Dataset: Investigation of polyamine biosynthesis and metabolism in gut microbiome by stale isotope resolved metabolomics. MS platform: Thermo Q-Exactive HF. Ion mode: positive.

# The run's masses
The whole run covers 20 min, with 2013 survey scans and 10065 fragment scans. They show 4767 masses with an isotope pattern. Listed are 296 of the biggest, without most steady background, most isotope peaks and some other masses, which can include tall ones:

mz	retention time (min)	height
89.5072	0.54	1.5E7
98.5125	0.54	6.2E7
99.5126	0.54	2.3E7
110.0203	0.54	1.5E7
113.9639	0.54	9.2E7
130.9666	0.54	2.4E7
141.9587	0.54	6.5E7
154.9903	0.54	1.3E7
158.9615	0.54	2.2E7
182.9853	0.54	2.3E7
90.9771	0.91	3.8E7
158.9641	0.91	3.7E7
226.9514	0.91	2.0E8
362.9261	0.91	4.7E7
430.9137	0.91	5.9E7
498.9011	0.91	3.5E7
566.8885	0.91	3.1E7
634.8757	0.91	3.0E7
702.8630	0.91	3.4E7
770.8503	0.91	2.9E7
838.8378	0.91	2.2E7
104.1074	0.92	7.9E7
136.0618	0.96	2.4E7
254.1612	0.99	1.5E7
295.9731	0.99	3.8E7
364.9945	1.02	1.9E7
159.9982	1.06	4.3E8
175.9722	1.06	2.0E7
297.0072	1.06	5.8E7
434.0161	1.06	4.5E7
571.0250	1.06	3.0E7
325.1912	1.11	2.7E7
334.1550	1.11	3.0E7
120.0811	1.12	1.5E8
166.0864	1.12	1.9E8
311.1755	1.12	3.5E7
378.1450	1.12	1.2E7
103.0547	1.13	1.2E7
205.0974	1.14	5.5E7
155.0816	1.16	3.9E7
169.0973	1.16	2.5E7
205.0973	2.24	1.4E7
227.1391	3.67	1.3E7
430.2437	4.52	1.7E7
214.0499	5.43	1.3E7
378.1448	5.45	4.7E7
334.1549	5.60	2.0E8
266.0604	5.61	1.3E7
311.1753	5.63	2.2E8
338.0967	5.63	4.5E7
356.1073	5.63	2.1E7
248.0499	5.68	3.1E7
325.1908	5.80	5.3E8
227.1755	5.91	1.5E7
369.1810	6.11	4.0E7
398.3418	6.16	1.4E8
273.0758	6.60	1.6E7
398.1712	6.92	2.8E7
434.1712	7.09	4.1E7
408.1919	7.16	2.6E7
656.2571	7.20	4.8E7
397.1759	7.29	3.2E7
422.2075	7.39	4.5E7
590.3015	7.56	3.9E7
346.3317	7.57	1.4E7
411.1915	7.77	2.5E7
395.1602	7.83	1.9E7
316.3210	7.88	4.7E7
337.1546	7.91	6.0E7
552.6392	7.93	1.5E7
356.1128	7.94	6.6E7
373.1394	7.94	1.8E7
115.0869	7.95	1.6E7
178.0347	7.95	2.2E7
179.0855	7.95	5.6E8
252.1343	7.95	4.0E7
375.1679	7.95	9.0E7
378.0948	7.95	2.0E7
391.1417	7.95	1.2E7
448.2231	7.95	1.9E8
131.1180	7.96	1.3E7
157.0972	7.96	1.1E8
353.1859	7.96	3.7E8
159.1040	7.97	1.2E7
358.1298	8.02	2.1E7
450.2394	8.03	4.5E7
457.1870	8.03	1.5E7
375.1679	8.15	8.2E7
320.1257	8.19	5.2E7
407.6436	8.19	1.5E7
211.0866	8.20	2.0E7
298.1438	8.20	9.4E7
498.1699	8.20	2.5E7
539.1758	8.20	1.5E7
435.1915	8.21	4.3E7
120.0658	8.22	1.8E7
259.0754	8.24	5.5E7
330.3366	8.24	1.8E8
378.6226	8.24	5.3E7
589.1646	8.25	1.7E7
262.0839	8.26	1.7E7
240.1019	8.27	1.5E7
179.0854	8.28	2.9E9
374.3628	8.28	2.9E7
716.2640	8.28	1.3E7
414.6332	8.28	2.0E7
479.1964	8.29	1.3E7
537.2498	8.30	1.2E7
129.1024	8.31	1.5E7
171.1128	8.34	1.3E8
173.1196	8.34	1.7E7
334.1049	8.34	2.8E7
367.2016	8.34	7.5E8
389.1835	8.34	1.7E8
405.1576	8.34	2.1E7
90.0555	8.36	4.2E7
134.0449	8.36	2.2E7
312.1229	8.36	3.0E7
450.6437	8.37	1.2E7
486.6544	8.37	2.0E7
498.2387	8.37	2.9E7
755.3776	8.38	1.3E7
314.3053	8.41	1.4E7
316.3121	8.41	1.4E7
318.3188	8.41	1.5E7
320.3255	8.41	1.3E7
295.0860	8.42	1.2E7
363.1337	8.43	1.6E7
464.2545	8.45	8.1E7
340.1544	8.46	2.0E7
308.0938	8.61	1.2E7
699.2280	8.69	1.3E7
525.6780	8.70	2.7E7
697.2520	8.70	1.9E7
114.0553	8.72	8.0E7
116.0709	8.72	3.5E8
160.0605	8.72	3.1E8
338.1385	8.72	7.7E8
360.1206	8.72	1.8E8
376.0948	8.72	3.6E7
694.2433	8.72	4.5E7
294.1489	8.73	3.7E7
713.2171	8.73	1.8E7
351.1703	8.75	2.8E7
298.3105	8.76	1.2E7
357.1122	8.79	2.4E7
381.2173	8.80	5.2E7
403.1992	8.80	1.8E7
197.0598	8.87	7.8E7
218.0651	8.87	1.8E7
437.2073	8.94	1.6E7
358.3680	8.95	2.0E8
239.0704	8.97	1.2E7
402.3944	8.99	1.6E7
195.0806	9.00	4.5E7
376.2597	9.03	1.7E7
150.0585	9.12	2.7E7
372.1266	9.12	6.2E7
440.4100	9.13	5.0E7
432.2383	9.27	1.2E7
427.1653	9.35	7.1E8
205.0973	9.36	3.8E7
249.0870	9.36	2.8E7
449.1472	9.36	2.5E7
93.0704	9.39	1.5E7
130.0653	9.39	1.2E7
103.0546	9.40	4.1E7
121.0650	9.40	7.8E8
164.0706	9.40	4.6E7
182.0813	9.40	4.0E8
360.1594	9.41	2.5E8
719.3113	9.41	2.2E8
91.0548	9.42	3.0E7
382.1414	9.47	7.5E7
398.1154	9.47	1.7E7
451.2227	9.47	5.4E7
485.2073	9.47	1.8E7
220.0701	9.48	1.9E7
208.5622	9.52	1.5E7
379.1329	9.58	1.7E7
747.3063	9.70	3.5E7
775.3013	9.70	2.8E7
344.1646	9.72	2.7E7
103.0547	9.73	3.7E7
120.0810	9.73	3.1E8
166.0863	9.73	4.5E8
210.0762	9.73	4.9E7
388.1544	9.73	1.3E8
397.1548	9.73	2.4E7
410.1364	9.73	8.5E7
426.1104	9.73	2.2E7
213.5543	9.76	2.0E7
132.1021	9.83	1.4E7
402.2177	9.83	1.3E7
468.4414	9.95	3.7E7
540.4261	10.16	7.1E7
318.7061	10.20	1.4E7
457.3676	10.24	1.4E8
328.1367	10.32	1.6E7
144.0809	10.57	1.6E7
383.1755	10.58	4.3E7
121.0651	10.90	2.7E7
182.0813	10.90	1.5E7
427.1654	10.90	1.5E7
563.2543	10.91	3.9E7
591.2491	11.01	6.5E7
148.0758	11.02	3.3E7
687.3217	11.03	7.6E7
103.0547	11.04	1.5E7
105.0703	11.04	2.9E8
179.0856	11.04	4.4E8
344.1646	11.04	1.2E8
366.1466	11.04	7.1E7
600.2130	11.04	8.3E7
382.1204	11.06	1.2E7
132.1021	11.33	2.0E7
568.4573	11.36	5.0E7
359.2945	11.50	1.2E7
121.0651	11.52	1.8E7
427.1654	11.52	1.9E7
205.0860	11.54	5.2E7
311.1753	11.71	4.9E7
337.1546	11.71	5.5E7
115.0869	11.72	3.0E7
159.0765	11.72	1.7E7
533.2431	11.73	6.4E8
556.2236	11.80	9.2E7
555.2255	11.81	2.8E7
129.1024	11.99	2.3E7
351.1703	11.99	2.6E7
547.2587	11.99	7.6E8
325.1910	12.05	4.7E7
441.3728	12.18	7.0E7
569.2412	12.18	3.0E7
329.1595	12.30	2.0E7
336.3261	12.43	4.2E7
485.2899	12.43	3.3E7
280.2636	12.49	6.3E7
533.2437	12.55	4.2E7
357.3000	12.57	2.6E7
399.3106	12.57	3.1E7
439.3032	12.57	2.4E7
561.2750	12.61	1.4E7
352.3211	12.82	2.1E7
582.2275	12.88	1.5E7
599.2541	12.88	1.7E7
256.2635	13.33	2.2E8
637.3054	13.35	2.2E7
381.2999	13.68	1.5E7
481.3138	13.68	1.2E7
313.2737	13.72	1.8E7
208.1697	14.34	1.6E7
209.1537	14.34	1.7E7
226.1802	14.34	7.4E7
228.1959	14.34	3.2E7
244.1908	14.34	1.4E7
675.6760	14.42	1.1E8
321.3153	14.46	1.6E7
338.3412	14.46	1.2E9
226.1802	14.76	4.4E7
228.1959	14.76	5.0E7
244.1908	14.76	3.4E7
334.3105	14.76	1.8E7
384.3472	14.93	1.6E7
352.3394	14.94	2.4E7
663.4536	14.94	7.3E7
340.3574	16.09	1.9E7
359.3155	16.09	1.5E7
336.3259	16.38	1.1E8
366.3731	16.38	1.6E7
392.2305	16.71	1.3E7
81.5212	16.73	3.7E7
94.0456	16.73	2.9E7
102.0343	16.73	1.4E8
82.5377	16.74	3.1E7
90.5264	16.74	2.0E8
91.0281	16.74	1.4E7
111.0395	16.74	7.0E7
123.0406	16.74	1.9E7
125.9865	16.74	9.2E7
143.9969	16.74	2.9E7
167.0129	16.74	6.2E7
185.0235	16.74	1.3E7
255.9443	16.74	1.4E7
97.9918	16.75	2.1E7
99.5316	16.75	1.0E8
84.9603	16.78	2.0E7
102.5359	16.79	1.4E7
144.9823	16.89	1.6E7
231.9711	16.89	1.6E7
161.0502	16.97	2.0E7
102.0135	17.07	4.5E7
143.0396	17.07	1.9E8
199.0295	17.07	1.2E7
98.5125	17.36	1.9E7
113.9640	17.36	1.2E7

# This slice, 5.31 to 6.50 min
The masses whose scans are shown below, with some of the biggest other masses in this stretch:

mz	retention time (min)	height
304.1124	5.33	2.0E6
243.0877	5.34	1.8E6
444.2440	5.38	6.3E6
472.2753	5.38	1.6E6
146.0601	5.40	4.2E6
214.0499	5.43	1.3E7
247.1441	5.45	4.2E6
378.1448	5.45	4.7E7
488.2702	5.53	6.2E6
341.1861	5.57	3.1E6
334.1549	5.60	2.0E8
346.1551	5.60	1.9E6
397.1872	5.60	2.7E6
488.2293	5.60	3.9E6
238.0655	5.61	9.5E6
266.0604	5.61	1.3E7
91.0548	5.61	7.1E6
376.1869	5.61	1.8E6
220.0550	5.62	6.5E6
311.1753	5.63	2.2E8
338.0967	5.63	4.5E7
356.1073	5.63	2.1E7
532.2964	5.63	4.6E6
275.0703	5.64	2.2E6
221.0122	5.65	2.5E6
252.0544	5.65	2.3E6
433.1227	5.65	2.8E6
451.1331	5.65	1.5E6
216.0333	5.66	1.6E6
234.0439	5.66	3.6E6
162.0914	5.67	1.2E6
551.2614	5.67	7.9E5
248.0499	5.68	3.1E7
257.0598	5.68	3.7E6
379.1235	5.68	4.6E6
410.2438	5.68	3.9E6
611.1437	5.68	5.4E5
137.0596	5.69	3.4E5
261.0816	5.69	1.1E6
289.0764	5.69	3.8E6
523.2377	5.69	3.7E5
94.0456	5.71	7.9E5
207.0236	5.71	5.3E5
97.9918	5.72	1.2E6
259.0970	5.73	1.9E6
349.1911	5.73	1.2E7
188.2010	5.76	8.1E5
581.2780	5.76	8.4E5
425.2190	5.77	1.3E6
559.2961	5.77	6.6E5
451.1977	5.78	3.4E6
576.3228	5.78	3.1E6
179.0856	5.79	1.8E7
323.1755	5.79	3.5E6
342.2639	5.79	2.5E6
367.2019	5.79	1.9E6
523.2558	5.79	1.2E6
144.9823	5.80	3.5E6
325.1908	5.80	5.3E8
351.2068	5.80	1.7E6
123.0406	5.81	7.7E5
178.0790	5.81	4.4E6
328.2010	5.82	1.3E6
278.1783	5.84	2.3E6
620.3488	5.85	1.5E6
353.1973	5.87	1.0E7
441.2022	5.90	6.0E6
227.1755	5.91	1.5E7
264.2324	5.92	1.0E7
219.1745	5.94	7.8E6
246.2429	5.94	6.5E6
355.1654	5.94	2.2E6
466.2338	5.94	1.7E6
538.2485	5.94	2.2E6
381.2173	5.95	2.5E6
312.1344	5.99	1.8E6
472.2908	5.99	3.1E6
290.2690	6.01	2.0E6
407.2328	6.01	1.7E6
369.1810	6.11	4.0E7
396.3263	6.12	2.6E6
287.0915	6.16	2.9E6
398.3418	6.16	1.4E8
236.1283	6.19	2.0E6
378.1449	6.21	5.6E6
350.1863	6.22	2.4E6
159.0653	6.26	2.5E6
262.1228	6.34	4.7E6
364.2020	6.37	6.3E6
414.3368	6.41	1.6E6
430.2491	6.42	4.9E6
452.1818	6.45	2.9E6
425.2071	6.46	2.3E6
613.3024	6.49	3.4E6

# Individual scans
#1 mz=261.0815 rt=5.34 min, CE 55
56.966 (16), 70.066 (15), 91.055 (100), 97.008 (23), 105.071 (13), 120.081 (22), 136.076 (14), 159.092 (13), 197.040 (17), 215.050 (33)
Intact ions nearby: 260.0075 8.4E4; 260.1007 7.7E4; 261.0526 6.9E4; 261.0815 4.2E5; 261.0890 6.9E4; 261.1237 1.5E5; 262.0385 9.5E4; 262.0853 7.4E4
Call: Small ions: 159.092 C10H11N2+, 120.081 C8H10N+, 105.071 C8H9+, 91.055 C7H7+, 70.066 C4H8N+. Often a marker: 120.081 (phenylalanine immonium), 91.055 (benzyl or tropylium); isomers are possible.

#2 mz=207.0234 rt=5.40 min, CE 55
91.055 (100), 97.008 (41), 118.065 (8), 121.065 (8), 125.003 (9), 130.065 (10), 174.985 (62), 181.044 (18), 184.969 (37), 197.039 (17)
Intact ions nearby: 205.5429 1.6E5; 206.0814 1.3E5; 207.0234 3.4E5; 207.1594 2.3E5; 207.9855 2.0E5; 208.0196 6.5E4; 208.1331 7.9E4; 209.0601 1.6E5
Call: Small ions: 91.055 C7H7+. Often a marker: 91.055 (benzyl or tropylium); isomers are possible.

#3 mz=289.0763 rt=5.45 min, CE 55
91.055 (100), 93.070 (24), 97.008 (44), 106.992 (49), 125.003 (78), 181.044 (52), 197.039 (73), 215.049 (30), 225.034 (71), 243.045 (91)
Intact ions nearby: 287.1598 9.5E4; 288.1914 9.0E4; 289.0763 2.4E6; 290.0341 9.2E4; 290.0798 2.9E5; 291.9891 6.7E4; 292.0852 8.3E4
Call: Small ions: 93.070 C7H9+, 91.055 C7H7+. Often a marker: 91.055 (benzyl or tropylium); isomers are possible.

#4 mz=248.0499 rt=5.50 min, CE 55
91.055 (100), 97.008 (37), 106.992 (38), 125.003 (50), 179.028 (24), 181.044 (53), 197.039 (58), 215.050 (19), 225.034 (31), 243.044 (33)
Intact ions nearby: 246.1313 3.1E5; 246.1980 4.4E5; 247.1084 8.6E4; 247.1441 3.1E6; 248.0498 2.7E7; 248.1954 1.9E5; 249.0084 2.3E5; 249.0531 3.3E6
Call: Small ions: 91.055 C7H7+. Often a marker: 91.055 (benzyl or tropylium); isomers are possible.

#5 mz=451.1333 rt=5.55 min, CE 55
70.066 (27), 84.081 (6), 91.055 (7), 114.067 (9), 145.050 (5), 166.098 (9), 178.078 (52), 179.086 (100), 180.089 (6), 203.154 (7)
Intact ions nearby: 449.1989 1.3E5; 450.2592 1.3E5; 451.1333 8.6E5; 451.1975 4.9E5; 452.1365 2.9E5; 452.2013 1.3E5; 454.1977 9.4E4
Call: Small ions: 166.098 C8H12N3O+, 114.067 C4H8N3O+, 91.055 C7H7+, 84.081 C5H10N+, 70.066 C4H8N+. Often a marker: 70.066 (proline immonium); isomers are possible.

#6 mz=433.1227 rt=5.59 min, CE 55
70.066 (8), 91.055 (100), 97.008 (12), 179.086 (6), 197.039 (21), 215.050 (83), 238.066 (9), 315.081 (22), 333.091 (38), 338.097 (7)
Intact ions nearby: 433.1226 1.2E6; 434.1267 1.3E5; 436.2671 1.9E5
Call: Small ions: 91.055 C7H7+, 70.066 C4H8N+. Often a marker: 91.055 (benzyl or tropylium); isomers are possible.

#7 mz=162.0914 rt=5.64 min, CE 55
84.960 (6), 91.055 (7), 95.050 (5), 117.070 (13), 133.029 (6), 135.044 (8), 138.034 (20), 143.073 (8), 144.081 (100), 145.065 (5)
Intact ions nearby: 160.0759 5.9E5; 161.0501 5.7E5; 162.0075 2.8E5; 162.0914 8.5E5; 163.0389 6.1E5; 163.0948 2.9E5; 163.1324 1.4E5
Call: Precursor loses H2O to 144.081, CH3NO to 117.070. Small ions: 144.081 C10H10N+, 117.070 C9H9+, 95.050 C6H7O+, 91.055 C7H7+.

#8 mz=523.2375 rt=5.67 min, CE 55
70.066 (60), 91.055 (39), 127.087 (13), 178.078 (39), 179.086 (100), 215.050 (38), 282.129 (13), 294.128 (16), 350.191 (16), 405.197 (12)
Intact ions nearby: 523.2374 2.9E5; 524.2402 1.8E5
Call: Tentative formulas, best first: C28H35N4O4S+ 0.14. Small ions: 127.087 C6H11N2O+, 91.055 C7H7+, 70.066 C4H8N+. Often a marker: 91.055 (benzyl or tropylium), 70.066 (proline immonium); isomers are possible.

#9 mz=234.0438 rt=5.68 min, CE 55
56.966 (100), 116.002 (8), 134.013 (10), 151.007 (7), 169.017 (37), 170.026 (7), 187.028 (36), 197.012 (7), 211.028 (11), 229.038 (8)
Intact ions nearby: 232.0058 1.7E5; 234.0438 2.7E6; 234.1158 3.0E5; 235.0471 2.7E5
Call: Likely calcium adduct ion: CaC10H12NO3+. Confidence 0.70.

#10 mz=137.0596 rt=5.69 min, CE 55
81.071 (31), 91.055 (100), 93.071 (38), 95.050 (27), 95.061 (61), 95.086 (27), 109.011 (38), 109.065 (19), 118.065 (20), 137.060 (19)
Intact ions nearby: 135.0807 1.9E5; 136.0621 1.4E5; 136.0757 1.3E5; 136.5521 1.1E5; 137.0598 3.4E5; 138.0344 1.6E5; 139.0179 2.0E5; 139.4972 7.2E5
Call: Ion C8H9O2+, likely [M+H]+ of C8H8O2; structure open. Confidence 0.90.
Annotated peaks:
81.071 C6H9+
91.055 C7H7+
93.071 C7H9+
95.050 C6H7O+
109.065 C7H9O+
137.060 C8H9O2+ (precursor)
Chance of each structure for C8H8O2 [M+H]+:
Methyl benzoate, COC(=O)c1ccccc1 (0.29)
none of these (0.71)

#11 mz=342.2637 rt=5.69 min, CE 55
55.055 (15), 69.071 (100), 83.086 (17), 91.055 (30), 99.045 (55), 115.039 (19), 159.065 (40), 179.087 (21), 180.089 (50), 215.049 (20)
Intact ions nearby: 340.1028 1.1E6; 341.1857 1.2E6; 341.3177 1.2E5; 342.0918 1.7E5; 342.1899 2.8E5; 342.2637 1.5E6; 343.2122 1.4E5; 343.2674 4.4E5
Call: Best ion formula, uncertain: C19H36NO4+. Confidence 0.64.
Annotated peaks:
55.055 C4H7+
69.071 C5H9+
83.086 C6H11+
91.055 C7H7+
99.045 C5H7O2+
115.039 C5H7O3+
159.065 C7H11O4+

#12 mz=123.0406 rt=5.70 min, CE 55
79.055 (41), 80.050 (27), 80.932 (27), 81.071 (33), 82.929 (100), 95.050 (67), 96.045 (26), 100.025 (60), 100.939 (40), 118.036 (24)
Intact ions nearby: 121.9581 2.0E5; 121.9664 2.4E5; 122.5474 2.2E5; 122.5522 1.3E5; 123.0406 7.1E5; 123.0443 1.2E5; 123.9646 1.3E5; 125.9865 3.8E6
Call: Unknown.

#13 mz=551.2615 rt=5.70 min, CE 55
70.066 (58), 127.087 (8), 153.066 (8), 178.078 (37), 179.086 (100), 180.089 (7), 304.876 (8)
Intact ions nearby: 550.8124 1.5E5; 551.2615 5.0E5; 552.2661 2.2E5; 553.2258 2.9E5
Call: Best ion formula, uncertain: C28H35N6O6+. Confidence 0.51.
Annotated peaks:
70.066 C4H8N+
127.087 C6H11N2O+
153.066 C7H9N2O2+
178.078 C14H10+•
179.086 C14H11+

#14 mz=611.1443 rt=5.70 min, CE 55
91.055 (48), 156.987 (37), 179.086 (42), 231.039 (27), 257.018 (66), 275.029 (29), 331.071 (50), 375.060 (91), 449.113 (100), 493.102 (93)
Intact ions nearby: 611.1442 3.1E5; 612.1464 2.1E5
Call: Small ions: 91.055 C7H7+. Often a marker: 91.055 (benzyl or tropylium); isomers are possible.

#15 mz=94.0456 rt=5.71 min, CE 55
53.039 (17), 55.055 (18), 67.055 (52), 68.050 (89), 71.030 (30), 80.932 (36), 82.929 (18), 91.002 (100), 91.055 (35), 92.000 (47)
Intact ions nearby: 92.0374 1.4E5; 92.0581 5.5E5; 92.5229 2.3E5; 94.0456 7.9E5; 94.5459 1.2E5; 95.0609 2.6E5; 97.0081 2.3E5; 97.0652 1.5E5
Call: Unknown.

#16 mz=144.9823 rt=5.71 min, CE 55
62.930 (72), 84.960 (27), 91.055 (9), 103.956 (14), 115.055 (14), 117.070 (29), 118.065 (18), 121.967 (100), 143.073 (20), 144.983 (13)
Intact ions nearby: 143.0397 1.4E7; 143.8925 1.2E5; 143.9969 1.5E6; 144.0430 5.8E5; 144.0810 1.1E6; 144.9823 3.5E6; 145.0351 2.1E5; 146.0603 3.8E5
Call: Reads as inorganic or metal-containing ion. Confidence 0.80.

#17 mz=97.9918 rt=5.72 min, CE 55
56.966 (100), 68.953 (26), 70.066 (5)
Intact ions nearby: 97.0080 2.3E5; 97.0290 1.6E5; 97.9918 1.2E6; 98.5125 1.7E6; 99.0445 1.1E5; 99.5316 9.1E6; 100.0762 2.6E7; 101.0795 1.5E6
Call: Reads as inorganic or metal-containing ion. Confidence 0.80. The spectrum may be mixed.

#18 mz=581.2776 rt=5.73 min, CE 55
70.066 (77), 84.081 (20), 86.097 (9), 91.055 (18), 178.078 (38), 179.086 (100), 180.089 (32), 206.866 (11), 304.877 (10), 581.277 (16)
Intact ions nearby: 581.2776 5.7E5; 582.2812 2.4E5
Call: Small ions: 91.055 C7H7+, 86.097 C5H12N+, 84.081 C5H10N+, 70.066 C4H8N+. Often a marker: 91.055 (benzyl or tropylium), 84.081 (lysine or pipecolate immonium), 70.066 (proline immonium); isomers are possible.

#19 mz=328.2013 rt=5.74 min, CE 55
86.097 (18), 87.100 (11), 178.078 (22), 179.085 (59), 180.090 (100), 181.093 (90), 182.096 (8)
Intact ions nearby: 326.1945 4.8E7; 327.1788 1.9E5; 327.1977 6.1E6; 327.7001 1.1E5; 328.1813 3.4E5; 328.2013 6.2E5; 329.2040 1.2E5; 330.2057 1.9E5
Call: Best ion formula, uncertain: C19H26N3O2+. This ion alone may not settle the call. Confidence 0.90.
Annotated peaks:
86.097 C5H12N+
178.078 C14H10+•
179.085 C14H11+
180.090 C9H12N2O2+•

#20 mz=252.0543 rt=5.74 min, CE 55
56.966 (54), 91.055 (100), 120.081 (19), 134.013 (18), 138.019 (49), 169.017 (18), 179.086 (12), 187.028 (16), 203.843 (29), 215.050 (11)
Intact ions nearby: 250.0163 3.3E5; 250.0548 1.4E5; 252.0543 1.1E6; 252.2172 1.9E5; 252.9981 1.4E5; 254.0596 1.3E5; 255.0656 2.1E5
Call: Small ions: 120.081 C8H10N+, 91.055 C7H7+. Often a marker: 120.081 (phenylalanine immonium), 91.055 (benzyl or tropylium); isomers are possible.

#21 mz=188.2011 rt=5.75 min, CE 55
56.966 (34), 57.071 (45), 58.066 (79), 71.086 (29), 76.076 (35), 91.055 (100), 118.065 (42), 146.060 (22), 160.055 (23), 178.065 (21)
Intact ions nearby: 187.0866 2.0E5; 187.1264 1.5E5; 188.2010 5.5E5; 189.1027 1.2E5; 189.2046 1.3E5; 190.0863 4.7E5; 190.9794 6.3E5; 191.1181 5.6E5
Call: Ion C11H26NO+, likely [M+H]+ of C11H25NO; structure open.

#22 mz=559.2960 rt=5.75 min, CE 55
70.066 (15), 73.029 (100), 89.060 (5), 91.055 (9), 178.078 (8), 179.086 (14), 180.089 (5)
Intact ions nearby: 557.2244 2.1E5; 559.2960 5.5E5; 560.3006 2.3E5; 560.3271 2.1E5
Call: Tentative formulas, best first: C37H39N2O3+ 0.68. The first would be C37H38N2O3 as [M+H]+. If C37H39N2O3+: assigned ions: 179.086 C14H11+, 91.055 C7H7+, 73.029 C3H5O2+, 70.066 C4H8N+.

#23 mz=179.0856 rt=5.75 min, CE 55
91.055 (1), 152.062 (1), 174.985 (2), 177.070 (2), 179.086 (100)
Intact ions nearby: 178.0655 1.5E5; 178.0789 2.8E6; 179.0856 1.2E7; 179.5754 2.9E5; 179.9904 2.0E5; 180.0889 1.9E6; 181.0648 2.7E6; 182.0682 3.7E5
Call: Composition C14H11+; not identified further. Possibly formed in the source.

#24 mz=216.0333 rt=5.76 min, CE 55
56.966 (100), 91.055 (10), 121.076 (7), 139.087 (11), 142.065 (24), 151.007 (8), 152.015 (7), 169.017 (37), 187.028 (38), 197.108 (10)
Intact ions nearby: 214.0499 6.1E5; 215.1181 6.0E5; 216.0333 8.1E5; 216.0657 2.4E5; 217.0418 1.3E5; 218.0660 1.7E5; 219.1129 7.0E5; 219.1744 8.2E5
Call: Likely calcium adduct ion: CaC7H13N2OCl+. Confidence 0.63.

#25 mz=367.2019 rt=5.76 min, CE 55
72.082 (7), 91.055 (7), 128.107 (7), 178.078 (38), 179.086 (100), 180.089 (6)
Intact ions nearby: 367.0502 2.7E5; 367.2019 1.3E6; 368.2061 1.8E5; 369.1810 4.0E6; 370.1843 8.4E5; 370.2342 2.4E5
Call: Ion C22H27N2O3+, likely [M+H]+ of C22H26N2O3; structure open. Confidence 0.85. Class: Fluorenes.
Annotated peaks:
72.082 C4H10N+
91.055 C7H7+
128.107 C7H14NO+
178.078 C14H10+•
179.086 C14H11+
Chance of each structure for C22H26N2O3 [M+H]+:
CCC(=O)NCCCCNC(=O)OCC1c2ccccc2-c2ccccc21 (in silico) (0.20)
none of these (0.80)

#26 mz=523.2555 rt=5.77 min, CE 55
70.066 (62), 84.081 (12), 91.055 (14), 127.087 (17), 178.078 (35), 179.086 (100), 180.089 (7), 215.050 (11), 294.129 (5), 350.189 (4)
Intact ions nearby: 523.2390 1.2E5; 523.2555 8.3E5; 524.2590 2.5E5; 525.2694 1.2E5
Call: Ion C28H35N4O6+, likely [M+H]+ of C28H34N4O6; structure open. Confidence 0.89.
Annotated peaks:
70.066 C4H8N+
84.081 C5H10N+
91.055 C7H7+
127.087 C6H11N2O+
178.078 C14H10+•
179.086 C14H11+
Chance of each structure for C28H34N4O6 [M+H]+:
NCCCCC(NC(=O)C1CCCN1C(=O)CNC(=O)OCC1c2ccccc2-c2ccccc21)C(=O)O (0.49)
none of these (0.51)

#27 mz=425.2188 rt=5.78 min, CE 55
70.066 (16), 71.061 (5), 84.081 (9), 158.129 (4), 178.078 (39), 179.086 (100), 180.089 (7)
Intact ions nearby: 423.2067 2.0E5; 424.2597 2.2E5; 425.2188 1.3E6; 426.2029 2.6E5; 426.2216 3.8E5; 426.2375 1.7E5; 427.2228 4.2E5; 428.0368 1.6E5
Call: Ion C23H29N4O4+, likely [M+H]+ of C23H28N4O4; structure open. Confidence 0.83.
Annotated peaks:
70.066 C4H8N+
71.061 C3H7N2+
84.081 C5H10N+
158.129 C7H16N3O+
178.078 C14H10+•
179.086 C14H11+
Chance of each structure for C23H28N4O4 [M+H]+:
CN(C)C(N)=NCCCC(NC(=O)OCC1c2ccccc2-c2ccccc21)C(=O)O (0.21)
CN=C(NC)NCCCC(NC(=O)OCC1c2ccccc2-c2ccccc21)C(=O)O (0.17)
CN=C(N)N(C)CCCC(NC(=O)OCC1c2ccccc2-c2ccccc21)C(=O)O (0.04)
none of these (0.58)

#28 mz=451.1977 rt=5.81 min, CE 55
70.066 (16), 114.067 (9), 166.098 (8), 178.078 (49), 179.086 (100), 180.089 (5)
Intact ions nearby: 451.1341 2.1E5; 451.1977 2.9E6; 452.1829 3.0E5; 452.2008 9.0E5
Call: Best ion formula, uncertain: C24H27N4O5+. Confidence 0.69.
Annotated peaks:
70.066 C4H8N+
114.067 C4H8N3O+
166.098 C8H12N3O+
178.078 C14H10+•
179.086 C14H11+

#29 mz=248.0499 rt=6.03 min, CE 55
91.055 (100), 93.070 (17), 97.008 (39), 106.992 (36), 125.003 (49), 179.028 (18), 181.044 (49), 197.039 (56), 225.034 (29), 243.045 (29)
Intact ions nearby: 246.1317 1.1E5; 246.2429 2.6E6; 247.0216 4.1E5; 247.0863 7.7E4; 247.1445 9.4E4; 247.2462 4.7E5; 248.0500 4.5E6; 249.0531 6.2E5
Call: Small ions: 93.070 C7H9+, 91.055 C7H7+. Often a marker: 91.055 (benzyl or tropylium); isomers are possible.

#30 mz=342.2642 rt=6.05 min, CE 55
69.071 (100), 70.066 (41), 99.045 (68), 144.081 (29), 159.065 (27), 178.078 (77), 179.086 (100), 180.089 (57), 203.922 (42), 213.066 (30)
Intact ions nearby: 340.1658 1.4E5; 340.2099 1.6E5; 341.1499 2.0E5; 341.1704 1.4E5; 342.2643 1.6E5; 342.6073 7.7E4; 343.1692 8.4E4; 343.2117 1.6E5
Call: Best ion formula, uncertain: C19H36NO4+.

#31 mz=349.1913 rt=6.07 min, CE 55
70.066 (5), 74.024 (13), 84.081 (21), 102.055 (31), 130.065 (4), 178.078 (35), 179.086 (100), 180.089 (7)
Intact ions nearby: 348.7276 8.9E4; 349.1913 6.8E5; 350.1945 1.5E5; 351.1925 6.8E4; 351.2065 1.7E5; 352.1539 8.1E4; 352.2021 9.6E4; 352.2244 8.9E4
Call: C22H25N2O2+ fits the precursor's mass; [M+H]+ of C22H24N2O2. Structure not assigned.
Annotated peaks:
70.066 C4H8N+
74.024 C2H4NO2+
84.081 C5H10N+
102.055 C4H8NO2+
130.065 C9H8N+
178.078 C14H10+•
179.086 C14H11+

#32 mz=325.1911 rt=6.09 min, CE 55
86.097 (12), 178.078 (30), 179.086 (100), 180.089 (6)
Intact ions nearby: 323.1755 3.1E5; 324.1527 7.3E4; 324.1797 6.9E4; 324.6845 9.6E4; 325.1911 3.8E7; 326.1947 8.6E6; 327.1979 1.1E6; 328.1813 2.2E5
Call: Composition C20H25N2O2+; not identified further. Confidence 1.00. Class: Fluorenes.
Annotated peaks:
86.097 C5H12N+
178.078 C14H10+•
179.086 C14H11+

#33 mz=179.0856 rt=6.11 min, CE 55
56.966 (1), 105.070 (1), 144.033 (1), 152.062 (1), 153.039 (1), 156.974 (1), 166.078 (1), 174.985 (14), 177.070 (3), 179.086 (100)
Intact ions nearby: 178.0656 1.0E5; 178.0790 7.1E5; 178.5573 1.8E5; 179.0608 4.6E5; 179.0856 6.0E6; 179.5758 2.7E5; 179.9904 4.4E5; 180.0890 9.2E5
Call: Composition C14H11+; not identified further. Possibly formed in the source.

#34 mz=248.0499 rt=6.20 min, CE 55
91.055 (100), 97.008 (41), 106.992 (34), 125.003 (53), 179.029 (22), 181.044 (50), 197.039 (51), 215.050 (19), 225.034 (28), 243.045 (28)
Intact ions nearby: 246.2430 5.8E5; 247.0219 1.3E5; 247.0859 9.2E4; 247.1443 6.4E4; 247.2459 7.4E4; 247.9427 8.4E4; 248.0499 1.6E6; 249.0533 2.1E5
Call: Small ions: 91.055 C7H7+. Often a marker: 91.055 (benzyl or tropylium); isomers are possible.

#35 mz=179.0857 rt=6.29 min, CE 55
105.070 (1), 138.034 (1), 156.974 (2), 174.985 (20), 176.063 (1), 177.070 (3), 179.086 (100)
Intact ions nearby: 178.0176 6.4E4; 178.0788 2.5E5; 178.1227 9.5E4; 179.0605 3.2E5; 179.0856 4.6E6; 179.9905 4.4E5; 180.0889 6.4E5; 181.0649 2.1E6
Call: Composition C14H11+; not identified further. Possibly formed in the source.

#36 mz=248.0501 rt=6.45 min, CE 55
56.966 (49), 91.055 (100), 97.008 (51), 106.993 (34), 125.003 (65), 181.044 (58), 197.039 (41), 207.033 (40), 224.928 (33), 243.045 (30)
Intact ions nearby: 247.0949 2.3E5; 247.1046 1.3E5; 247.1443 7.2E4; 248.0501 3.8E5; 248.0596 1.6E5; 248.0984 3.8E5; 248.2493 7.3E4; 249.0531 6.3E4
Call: Small ions: 91.055 C7H7+. Often a marker: 91.055 (benzyl or tropylium); isomers are possible. The spectrum may be mixed.

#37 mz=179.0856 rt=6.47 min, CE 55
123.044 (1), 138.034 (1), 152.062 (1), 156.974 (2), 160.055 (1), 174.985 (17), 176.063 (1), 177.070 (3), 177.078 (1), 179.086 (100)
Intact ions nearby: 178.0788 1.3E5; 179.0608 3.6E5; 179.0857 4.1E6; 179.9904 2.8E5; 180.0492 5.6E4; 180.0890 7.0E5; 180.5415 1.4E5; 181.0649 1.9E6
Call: Best ion formula, uncertain: C14H11+. Possibly formed in the source.

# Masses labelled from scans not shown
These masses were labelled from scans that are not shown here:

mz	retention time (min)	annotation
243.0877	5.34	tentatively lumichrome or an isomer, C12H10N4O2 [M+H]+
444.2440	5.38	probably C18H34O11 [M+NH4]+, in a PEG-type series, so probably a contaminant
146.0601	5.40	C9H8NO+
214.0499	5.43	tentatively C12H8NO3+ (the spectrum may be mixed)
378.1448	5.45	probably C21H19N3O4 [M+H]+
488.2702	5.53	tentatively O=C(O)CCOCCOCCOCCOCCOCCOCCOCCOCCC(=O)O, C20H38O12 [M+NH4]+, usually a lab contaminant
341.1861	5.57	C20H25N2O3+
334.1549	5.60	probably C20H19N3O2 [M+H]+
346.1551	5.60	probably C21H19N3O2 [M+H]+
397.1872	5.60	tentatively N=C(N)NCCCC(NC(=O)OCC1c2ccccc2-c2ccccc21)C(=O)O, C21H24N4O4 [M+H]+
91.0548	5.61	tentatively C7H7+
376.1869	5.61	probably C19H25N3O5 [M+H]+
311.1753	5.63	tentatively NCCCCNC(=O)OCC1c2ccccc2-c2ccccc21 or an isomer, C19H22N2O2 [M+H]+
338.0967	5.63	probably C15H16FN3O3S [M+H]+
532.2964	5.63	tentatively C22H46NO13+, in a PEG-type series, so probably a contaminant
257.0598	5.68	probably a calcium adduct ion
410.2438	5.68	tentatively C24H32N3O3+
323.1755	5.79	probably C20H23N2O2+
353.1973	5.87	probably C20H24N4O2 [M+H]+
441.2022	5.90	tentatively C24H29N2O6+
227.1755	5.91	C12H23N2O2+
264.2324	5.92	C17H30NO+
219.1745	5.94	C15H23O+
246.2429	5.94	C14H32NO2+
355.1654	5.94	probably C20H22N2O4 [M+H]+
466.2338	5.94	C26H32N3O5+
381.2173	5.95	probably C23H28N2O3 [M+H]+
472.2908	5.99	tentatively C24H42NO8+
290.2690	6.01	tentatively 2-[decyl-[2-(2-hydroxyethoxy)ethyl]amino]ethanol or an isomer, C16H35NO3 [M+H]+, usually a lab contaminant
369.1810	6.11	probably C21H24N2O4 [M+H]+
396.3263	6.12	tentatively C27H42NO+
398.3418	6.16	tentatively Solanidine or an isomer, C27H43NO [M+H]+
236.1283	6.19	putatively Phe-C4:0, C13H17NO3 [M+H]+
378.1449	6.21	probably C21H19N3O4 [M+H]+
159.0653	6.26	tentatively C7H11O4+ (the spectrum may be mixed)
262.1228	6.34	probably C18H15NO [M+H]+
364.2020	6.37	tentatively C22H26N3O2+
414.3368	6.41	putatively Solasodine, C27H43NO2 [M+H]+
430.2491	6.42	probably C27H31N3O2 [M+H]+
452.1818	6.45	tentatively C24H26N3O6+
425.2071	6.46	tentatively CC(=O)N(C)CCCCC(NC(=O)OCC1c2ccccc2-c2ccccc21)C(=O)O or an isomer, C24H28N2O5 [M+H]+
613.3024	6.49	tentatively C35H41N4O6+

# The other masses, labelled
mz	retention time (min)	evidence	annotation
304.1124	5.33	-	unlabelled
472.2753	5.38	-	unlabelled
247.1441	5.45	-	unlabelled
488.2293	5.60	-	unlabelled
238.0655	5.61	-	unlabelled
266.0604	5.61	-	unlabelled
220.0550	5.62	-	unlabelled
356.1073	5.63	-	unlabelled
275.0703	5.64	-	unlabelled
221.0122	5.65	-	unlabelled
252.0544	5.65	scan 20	unlabelled
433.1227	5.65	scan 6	unlabelled
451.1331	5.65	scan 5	unlabelled
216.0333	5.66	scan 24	probably a calcium adduct ion
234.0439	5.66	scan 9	probably a calcium adduct ion
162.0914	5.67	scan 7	unlabelled
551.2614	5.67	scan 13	tentatively C28H35N6O6+
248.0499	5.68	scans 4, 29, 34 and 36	unlabelled
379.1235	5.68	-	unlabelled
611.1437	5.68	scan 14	unlabelled
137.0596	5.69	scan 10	probably C8H8O2 [M+H]+
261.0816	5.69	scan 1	unlabelled
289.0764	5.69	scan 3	unlabelled
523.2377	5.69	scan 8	unlabelled
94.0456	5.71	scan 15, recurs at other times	unlabelled (perhaps background, or a peak's tail)
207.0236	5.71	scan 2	unlabelled
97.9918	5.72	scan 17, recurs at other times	probably an inorganic or metal-containing ion (perhaps background, or a peak's tail)
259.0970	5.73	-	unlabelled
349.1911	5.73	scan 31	probably C22H24N2O2 [M+H]+
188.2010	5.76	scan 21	probably C11H25NO [M+H]+
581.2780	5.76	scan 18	unlabelled
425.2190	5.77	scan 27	probably C23H28N4O4 [M+H]+
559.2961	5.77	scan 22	unlabelled
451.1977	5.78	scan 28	tentatively C24H27N4O5+
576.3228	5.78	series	likely a PEG-type polymer or detergent, one of a series with steps of C2H4O
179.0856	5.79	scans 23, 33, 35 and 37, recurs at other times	probably C14H11+ (perhaps background, or a peak's tail)
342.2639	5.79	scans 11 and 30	tentatively C19H36NO4+
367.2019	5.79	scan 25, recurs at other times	probably C22H26N2O3 [M+H]+ (perhaps background, or a peak's tail)
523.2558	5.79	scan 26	probably C28H34N4O6 [M+H]+
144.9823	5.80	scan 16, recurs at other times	probably an inorganic or metal-containing ion (perhaps background, or a peak's tail)
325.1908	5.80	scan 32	C20H25N2O2+
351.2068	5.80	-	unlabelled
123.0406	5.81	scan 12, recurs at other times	unlabelled (perhaps background, or a peak's tail)
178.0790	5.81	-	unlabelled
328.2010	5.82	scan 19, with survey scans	probably an isotope peak of 325.1908, and not the ion that its scan alone suggests
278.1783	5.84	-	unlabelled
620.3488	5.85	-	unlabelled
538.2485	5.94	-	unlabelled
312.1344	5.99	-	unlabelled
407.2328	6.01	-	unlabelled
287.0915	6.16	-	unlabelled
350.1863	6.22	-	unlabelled